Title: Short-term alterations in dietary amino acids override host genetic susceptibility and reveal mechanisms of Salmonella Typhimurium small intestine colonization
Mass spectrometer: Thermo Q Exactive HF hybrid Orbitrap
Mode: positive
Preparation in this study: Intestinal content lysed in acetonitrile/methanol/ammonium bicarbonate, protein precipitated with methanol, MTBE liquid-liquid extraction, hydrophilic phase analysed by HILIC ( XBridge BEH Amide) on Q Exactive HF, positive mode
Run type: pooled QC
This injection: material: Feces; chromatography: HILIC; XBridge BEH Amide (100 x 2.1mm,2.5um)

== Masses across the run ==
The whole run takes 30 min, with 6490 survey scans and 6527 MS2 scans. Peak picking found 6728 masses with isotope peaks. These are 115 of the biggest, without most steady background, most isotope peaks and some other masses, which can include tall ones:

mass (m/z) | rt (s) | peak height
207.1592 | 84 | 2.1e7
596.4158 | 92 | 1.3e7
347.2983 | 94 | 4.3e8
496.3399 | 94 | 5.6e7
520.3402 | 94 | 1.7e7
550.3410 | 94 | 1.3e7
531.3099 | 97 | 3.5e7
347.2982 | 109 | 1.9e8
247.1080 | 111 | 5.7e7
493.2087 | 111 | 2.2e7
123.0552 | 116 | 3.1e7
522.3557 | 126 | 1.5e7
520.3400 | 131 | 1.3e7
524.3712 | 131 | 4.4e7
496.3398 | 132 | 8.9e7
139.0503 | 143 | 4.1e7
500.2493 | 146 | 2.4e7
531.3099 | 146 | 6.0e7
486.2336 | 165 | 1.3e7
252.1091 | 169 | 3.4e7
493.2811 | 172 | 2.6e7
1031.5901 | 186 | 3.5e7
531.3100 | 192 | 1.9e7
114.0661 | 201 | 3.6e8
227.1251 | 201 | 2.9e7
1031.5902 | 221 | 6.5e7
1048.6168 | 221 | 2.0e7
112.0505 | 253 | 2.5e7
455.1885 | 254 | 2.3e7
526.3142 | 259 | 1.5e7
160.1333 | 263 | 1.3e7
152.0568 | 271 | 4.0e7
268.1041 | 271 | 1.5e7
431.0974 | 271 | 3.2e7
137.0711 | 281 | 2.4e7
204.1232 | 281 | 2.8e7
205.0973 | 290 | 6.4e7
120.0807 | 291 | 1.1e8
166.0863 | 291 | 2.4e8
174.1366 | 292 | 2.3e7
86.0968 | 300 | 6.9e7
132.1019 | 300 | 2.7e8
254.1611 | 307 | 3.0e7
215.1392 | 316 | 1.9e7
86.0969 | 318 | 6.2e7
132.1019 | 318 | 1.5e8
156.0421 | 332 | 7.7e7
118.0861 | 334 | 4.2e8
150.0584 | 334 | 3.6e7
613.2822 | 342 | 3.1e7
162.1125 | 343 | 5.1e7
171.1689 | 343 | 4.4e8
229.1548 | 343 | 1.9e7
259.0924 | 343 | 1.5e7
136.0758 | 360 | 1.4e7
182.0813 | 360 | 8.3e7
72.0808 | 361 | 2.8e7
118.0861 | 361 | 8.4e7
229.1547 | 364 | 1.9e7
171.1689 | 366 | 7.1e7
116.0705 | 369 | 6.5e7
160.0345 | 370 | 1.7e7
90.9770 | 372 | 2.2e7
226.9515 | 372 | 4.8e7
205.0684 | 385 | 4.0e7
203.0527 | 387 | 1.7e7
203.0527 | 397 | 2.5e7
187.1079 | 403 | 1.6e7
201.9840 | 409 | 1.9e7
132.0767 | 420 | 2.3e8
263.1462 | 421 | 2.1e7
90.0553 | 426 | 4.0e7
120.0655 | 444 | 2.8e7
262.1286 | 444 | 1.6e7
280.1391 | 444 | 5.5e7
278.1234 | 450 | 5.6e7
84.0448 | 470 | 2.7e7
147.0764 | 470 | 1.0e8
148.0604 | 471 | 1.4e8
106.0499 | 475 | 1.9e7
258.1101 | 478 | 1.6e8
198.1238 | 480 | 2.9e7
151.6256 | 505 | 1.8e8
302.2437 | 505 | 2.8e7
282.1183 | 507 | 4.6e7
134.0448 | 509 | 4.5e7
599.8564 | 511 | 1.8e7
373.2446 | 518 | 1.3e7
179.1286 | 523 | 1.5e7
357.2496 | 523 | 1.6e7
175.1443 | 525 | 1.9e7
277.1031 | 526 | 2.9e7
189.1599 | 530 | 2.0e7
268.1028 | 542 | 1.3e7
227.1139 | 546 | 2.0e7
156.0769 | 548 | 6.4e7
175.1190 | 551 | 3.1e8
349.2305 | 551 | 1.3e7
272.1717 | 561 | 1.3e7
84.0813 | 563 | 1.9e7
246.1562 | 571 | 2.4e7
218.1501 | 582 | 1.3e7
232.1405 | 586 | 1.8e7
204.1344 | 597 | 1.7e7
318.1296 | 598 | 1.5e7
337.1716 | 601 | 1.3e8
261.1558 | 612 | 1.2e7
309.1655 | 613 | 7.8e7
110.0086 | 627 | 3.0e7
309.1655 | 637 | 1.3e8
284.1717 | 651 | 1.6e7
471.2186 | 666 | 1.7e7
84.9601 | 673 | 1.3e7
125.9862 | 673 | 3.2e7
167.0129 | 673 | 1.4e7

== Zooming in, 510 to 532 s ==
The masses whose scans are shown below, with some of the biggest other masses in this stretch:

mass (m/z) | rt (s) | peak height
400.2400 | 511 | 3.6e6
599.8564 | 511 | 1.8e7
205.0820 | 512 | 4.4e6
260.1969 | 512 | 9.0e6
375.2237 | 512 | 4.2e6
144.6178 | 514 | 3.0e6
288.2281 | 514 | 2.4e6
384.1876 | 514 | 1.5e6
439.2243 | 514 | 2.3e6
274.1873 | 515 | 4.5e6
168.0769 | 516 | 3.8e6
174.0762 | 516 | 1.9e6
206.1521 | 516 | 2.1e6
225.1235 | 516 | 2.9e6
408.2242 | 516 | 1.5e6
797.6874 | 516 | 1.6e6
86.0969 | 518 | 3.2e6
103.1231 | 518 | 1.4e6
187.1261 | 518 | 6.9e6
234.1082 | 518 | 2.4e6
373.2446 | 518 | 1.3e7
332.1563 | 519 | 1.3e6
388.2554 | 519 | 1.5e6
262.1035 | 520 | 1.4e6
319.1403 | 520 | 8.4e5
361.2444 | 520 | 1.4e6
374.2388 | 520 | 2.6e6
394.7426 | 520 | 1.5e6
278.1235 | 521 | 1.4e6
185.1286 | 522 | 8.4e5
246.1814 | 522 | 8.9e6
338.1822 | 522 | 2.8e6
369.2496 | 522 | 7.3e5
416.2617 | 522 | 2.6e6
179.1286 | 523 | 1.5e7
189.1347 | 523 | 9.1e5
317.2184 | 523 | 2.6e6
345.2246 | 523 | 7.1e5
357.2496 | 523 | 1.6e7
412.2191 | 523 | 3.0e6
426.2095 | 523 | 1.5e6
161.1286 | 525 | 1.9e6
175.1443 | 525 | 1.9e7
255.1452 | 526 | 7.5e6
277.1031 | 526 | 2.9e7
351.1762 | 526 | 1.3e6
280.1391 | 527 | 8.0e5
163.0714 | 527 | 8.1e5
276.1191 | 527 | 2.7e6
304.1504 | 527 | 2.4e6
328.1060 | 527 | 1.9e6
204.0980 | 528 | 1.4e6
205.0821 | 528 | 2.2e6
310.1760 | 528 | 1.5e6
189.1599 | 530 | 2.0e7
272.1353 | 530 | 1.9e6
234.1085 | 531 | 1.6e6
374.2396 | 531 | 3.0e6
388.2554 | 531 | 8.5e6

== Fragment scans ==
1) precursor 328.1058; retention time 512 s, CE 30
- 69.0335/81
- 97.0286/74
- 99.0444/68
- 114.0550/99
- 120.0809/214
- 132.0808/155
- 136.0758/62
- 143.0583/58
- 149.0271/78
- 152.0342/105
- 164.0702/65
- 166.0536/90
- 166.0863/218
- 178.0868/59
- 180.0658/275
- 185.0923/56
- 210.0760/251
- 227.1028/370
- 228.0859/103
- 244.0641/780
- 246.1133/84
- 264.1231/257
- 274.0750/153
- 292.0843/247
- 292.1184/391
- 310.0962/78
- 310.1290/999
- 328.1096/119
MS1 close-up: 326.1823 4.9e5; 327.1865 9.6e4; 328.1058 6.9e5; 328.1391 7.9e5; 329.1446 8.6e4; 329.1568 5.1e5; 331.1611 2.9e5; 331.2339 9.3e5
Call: Assigned product ions: 244.0641 C10H14NO4S+, 180.0658 C9H10NO3+. Likely formula C11H21NO8S ([M+H]+, ion C11H22NO8S+). Confidence 0.90. Likely class: Carboxylic acids and derivatives. The spectrum may be mixed.

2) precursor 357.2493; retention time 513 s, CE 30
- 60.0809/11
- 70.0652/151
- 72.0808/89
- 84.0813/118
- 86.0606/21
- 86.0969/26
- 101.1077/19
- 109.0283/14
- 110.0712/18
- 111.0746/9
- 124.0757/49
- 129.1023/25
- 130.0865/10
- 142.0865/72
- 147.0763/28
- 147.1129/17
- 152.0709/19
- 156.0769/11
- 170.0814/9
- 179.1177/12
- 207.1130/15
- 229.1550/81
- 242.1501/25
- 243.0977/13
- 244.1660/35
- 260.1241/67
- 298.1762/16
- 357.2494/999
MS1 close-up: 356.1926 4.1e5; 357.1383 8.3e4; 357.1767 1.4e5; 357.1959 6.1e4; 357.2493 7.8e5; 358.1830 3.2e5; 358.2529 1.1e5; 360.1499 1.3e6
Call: Losses from the precursor: C3H9N to 298.1762. Tentative composition C17H33N4O4+. The call may need more than this one scan. Confidence 0.69.

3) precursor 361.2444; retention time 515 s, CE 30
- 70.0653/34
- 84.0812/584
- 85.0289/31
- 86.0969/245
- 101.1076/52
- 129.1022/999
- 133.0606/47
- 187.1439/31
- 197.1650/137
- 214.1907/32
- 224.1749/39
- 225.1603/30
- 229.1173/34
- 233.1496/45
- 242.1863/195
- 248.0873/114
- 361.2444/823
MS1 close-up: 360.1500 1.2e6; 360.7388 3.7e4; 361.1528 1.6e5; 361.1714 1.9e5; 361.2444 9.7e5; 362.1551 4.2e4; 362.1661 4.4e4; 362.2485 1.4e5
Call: [M+H]+ of C16H32N4O5; a weak lead is Leu-Lys-Thr, CC(C)CC(N)C(=O)NC(CCCCN)C(=O)NC(C(=O)O)C(C)O or something close to it. Confidence 0.51. Likely class: Polypeptides.

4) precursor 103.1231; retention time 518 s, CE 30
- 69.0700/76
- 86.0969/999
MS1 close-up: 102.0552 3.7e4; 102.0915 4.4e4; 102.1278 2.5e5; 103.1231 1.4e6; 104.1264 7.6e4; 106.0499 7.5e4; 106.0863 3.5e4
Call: Composition C5H15N2+; not identified further. Confidence 1.00. Likely class: Organonitrogen compounds. Possibly formed in the source.

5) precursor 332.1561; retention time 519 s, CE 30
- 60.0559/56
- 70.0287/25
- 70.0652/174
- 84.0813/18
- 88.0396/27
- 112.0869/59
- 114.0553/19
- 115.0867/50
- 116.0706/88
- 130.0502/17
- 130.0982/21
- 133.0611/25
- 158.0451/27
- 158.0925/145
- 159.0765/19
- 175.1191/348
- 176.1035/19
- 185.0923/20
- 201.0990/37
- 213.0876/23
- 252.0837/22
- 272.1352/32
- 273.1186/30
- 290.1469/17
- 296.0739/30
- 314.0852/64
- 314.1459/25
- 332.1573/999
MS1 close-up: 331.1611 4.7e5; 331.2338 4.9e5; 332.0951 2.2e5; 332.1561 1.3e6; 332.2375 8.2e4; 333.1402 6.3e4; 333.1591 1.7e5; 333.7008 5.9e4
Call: Likely formula C12H21N5O6 ([M+H]+, ion C12H22N5O6+). Confidence 0.98.

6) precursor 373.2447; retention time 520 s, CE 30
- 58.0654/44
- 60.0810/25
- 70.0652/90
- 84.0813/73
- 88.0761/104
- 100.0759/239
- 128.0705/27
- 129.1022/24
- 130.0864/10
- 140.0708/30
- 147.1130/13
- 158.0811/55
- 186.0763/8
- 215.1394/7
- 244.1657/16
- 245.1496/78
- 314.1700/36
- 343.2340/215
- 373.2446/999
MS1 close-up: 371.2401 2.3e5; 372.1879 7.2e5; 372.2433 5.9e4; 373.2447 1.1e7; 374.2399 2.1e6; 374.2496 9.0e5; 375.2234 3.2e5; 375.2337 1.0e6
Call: Composition C17H33N4O5+; not identified further. Confidence 0.93.

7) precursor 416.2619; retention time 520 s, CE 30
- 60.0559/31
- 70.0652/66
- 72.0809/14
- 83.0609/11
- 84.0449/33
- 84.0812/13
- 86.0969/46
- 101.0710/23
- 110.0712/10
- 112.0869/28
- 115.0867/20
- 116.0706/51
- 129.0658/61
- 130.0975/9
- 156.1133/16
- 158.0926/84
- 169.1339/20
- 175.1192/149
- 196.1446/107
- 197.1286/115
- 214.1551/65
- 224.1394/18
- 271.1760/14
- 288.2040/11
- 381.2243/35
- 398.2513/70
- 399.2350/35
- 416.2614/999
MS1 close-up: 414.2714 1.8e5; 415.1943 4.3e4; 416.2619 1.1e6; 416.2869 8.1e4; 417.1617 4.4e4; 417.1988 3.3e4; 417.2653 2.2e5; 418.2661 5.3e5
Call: Composition C17H34N7O5+; not identified further. Confidence 0.99. Likely class: Polypeptides.

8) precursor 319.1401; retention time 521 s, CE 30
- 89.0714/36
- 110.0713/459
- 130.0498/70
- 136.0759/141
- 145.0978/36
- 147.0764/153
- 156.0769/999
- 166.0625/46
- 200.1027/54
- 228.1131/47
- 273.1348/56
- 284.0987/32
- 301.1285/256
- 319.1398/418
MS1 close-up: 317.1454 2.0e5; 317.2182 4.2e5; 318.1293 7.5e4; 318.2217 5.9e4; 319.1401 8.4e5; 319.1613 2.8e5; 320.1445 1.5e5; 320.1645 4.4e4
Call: Fragment formulas: 156.0769 C6H10N3O2+, 110.0713 C5H8N3+. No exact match. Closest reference: Ser-His, NC(CO)C(=O)NC(Cc1cnc[nH]1)C(=O)O ([M+H]+ 243.1088), shifted by +76.0313 (+C6H4). That gives C15H18N4O4 ([M+H]+). The link is tentative.

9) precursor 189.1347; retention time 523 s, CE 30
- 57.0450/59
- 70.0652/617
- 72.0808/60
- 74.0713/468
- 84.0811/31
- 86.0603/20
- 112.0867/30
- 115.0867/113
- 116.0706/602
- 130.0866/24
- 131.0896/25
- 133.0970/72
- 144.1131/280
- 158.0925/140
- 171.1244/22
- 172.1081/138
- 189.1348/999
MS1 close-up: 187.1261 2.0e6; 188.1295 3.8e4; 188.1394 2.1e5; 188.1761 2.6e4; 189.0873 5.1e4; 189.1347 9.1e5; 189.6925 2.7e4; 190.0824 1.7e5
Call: Putatively Targinine (C7H16N4O2, [M+H]+): CNC(=N)NCCCC(N)C(=O)O. Compound class: Carboxylic acids and derivatives.

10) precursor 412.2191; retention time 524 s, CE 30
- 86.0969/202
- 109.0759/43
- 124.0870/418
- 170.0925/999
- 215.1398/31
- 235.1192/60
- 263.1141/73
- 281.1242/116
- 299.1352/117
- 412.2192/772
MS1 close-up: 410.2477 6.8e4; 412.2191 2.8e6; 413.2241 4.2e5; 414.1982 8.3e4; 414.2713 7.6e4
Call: Peaks explained: 299.1352 C12H19N4O5+, 170.0925 C7H12N3O2+, 124.0870 C6H10N3+, 86.0969 C5H12N+. Likely formula C18H29N5O6 ([M+H]+, ion C18H30N5O6+). Confidence 0.93. Likely class: Polypeptides.
Structure candidates for C18H29N5O6 [M+H]+, most likely first: CCC(C)C(N)C(=O)NC(CCC(=O)O)C(=O)NC(Cc1cn(C)cn1)C(=O)O (in silico): 0.08 | CC(C)CC(N)C(=O)NC(CCC(=O)O)C(=O)NC(Cc1cn(C)cn1)C(=O)O (in silico): 0.06 | none of these: 0.86

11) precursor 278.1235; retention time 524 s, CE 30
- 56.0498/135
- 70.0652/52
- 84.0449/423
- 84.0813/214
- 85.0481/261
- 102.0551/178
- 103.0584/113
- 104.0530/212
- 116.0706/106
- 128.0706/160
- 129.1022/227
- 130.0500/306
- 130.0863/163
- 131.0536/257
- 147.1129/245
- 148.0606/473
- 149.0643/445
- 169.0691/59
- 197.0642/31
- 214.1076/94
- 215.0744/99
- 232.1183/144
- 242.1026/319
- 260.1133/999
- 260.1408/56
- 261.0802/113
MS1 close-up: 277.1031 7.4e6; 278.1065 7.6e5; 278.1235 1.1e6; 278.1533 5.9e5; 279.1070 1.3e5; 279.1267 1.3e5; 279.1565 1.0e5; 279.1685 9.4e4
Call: Likely formula C11H19NO7 ([M+H]+, ion C11H20NO7+). Confidence 0.98. Likely class: Carboxylic acids and derivatives.

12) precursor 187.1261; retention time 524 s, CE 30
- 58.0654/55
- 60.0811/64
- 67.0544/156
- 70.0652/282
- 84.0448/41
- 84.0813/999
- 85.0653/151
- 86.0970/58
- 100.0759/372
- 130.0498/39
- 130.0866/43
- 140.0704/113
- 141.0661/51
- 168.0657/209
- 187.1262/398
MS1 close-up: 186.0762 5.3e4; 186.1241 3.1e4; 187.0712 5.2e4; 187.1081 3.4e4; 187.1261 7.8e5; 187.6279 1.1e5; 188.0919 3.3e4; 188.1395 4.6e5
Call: Reads as multiply charged ion. This ion alone may not settle the call. Confidence 0.90.

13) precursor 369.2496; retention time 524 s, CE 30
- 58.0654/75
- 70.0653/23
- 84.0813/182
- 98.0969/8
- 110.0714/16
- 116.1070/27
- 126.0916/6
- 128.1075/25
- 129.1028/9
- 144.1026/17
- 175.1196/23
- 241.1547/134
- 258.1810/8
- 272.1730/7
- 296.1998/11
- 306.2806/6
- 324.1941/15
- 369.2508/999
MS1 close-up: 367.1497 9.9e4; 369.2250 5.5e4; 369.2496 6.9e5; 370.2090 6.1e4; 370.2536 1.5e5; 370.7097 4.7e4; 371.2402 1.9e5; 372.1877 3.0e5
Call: Tentative composition C18H33N4O4+. Confidence 0.81.

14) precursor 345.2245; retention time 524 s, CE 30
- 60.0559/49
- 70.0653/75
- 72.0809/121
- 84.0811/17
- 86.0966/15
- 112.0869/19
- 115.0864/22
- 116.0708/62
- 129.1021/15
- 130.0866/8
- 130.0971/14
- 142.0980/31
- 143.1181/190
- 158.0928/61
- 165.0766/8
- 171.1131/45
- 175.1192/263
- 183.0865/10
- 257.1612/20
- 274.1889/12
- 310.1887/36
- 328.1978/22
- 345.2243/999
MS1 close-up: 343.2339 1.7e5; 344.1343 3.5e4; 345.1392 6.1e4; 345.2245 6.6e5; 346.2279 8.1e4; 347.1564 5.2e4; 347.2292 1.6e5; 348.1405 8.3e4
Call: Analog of isoleucylarginine (CCC(C)C(N)C(=O)NC(CCCN=C(N)N)C(=O)O); mass difference +57.0215, +C2H3NO. Likely C14H28N6O4, observed as [M+H]+. The link is tentative.

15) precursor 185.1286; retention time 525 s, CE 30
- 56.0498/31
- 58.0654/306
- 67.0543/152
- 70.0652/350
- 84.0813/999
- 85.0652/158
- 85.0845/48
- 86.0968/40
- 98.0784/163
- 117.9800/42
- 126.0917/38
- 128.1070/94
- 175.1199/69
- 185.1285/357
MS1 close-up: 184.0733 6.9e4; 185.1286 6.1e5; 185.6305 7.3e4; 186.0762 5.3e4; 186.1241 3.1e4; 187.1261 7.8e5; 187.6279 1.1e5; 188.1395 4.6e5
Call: Likely formula C9H16N2O2 ([M+H]+, ion C9H17N2O2+). Confidence 0.85.

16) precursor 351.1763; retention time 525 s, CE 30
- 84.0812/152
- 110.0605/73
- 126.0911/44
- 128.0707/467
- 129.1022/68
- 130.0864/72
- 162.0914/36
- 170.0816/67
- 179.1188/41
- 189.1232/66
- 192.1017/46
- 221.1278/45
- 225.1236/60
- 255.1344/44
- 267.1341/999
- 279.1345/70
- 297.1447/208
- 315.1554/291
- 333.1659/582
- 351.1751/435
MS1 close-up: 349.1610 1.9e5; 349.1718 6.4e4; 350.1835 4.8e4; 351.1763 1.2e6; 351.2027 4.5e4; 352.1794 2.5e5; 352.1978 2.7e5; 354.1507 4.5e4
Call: Likely formula C14H26N2O8 ([M+H]+, ion C14H27N2O8+). Confidence 0.99.

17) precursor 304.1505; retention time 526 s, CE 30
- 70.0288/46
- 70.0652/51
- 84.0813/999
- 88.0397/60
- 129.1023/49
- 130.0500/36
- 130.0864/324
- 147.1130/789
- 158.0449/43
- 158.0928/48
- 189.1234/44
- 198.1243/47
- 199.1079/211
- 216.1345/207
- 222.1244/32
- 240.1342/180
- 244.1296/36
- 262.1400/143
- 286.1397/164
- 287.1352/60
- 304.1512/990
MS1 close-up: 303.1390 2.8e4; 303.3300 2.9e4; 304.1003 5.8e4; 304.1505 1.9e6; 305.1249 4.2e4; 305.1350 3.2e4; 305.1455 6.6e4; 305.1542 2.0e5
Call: Likely formula C12H21N3O6 ([M+H]+, ion C12H22N3O6+). Confidence 0.98. Likely class: Carboxylic acids and derivatives.

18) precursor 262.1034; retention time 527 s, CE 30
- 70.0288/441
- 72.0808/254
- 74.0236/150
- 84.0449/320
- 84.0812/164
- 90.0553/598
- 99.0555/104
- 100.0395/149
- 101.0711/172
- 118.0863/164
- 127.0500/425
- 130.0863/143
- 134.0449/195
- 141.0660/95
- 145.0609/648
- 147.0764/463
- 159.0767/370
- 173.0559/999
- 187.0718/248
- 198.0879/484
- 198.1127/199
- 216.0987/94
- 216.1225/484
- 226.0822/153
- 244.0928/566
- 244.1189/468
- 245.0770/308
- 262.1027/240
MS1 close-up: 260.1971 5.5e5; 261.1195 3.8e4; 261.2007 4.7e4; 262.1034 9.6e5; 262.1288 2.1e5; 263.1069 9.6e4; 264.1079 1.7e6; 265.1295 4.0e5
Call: Likely formula C9H15N3O6 ([M+H]+, ion C9H16N3O6+). Confidence 0.99.

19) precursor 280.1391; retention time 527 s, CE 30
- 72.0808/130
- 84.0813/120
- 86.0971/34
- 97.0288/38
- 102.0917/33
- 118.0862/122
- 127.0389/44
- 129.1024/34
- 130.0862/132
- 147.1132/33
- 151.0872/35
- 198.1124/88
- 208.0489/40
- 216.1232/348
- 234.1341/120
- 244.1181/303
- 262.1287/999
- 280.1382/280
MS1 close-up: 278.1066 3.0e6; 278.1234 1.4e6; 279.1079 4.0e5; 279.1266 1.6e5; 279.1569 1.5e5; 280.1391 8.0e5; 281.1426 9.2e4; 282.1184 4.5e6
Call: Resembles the [M+H]+ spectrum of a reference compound (CC(C)CC(NC(C=O)C(O)C(O)C(O)CO)C(=O)O, m/z 294.1547); the precursor differs by -CH2. Ion C11H22NO7+, neutral C11H21NO7. Treat the relationship as a lead only.

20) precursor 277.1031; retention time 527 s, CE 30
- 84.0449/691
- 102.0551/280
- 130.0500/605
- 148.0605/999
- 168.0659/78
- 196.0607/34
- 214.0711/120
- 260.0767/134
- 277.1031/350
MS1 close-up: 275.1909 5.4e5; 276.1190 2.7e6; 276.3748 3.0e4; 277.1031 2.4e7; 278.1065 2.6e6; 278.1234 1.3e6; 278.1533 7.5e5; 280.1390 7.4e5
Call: Peaks explained: 148.0605 C5H10NO4+, 130.0500 C5H8NO3+, 84.0449 C4H6NO+. [M+H]+ of .gamma.-Glutamyl-L-glutamic Acid (C10H16N2O7); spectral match. C(=O)(CCC(N)C(=O)O)NC(CCC(=O)O)C(=O)O. (Carboxylic acids and derivatives)

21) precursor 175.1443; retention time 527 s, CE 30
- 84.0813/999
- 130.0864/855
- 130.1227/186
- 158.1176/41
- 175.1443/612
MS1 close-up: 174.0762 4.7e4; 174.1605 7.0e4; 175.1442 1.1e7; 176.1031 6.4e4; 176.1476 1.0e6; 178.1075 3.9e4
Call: Assigned ions: 158.1176 C8H16NO2+, 130.1227 C7H16NO+, 130.0864 C6H12NO2+, 84.0813 C5H10N+. Likely formula C8H18N2O2 ([M+H]+, ion C8H19N2O2+). Confidence 0.81. Likely class: Carboxylic acids and derivatives.
Structure candidates for C8H18N2O2 [M+H]+, most likely first: N6,N6-Dimethyllysine, CN(C)CCCCC(N)C(=O)O: 0.38 | 2-amino-6-(ethylamino)hexanoic acid, CCNCCCCC(N)C(=O)O: 0.05 | none of these: 0.57

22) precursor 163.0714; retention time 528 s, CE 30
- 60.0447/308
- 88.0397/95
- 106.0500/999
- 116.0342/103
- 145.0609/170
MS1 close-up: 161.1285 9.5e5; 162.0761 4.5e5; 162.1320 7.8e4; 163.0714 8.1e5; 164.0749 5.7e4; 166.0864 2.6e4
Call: Composition C5H11N2O4+; not identified further. Confidence 1.00. Likely class: Carboxylic acids and derivatives. Possibly formed in the source.

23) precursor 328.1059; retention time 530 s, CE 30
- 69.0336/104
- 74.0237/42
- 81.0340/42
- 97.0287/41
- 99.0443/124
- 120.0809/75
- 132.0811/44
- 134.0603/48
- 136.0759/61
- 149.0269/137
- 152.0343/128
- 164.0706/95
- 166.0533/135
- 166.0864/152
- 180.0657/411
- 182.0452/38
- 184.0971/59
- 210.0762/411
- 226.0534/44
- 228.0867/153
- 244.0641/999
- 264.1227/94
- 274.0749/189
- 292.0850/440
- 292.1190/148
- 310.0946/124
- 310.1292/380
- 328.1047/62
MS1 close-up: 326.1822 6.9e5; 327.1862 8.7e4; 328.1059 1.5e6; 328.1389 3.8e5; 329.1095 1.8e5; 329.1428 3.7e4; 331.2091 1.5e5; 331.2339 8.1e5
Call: Likely formula C11H21NO8S ([M+H]+, ion C11H22NO8S+). Confidence 0.92. Likely class: Carboxylic acids and derivatives.

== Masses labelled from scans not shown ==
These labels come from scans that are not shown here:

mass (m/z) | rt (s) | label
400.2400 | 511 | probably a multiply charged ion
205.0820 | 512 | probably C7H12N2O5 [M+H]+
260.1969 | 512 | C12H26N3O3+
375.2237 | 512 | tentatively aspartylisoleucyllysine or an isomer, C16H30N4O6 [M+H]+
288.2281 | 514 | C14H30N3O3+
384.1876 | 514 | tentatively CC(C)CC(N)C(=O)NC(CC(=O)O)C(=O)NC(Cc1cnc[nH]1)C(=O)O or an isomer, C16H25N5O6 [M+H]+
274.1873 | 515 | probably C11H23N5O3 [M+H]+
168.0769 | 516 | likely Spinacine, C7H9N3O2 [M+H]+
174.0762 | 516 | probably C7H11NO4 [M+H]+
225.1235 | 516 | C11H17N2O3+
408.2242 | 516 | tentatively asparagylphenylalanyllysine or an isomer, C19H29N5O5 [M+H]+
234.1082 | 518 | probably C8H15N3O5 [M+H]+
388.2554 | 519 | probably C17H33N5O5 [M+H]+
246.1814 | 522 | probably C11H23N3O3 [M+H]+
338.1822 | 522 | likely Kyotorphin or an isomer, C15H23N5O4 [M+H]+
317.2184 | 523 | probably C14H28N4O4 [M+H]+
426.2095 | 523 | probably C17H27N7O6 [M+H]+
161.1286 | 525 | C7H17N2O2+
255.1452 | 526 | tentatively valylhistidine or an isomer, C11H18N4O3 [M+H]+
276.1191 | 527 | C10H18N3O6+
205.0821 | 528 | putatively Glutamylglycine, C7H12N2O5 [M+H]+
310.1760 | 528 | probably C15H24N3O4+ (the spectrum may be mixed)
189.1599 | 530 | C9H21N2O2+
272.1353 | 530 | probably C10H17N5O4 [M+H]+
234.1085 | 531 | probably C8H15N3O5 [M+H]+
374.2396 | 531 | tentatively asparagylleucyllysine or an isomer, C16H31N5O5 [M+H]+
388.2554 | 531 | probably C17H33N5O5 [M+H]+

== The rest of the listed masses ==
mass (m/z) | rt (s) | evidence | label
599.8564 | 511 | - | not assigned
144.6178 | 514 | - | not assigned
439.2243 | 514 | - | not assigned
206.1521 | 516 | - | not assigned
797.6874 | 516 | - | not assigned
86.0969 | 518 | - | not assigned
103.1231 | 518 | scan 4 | C5H15N2+
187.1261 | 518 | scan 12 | probably a multiply charged ion
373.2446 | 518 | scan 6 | C17H33N4O5+
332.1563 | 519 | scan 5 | probably C12H21N5O6 [M+H]+
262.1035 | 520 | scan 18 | probably C9H15N3O6 [M+H]+
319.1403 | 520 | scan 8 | probably C15H18N4O4 [M+H]+
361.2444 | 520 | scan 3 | tentatively Leu-Lys-Thr or an isomer, C16H32N4O5 [M+H]+
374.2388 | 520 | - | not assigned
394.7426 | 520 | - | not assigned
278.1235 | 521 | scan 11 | probably C11H19NO7 [M+H]+
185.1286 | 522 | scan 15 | probably C9H16N2O2 [M+H]+
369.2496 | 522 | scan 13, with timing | probably [2M+H]+ of the molecule that gives 185.1286 (C9H16N2O2)
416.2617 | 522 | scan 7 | C17H34N7O5+
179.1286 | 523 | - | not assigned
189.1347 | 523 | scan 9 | putatively Targinine, C7H16N4O2 [M+H]+
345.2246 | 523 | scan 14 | probably C14H28N6O4 [M+H]+
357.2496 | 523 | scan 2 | tentatively C17H33N4O4+
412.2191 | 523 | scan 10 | probably C18H29N5O6 [M+H]+
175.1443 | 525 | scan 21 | probably C8H18N2O2 [M+H]+
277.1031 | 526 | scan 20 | putatively .gamma.-Glutamyl-L-glutamic Acid, C10H16N2O7 [M+H]+
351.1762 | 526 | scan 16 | probably C14H26N2O8 [M+H]+
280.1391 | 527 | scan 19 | probably C11H21NO7 [M+H]+
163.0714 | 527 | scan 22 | C5H11N2O4+
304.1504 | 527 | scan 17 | probably C12H21N3O6 [M+H]+
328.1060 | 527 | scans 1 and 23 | probably C11H21NO8S [M+H]+ (the spectrum may be mixed)
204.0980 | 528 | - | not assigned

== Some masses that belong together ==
- At 522 s, 2 masses probably come from one molecule, C9H16N2O2: 185.1286 [M+H]+ and 369.2496 [2M+H]+.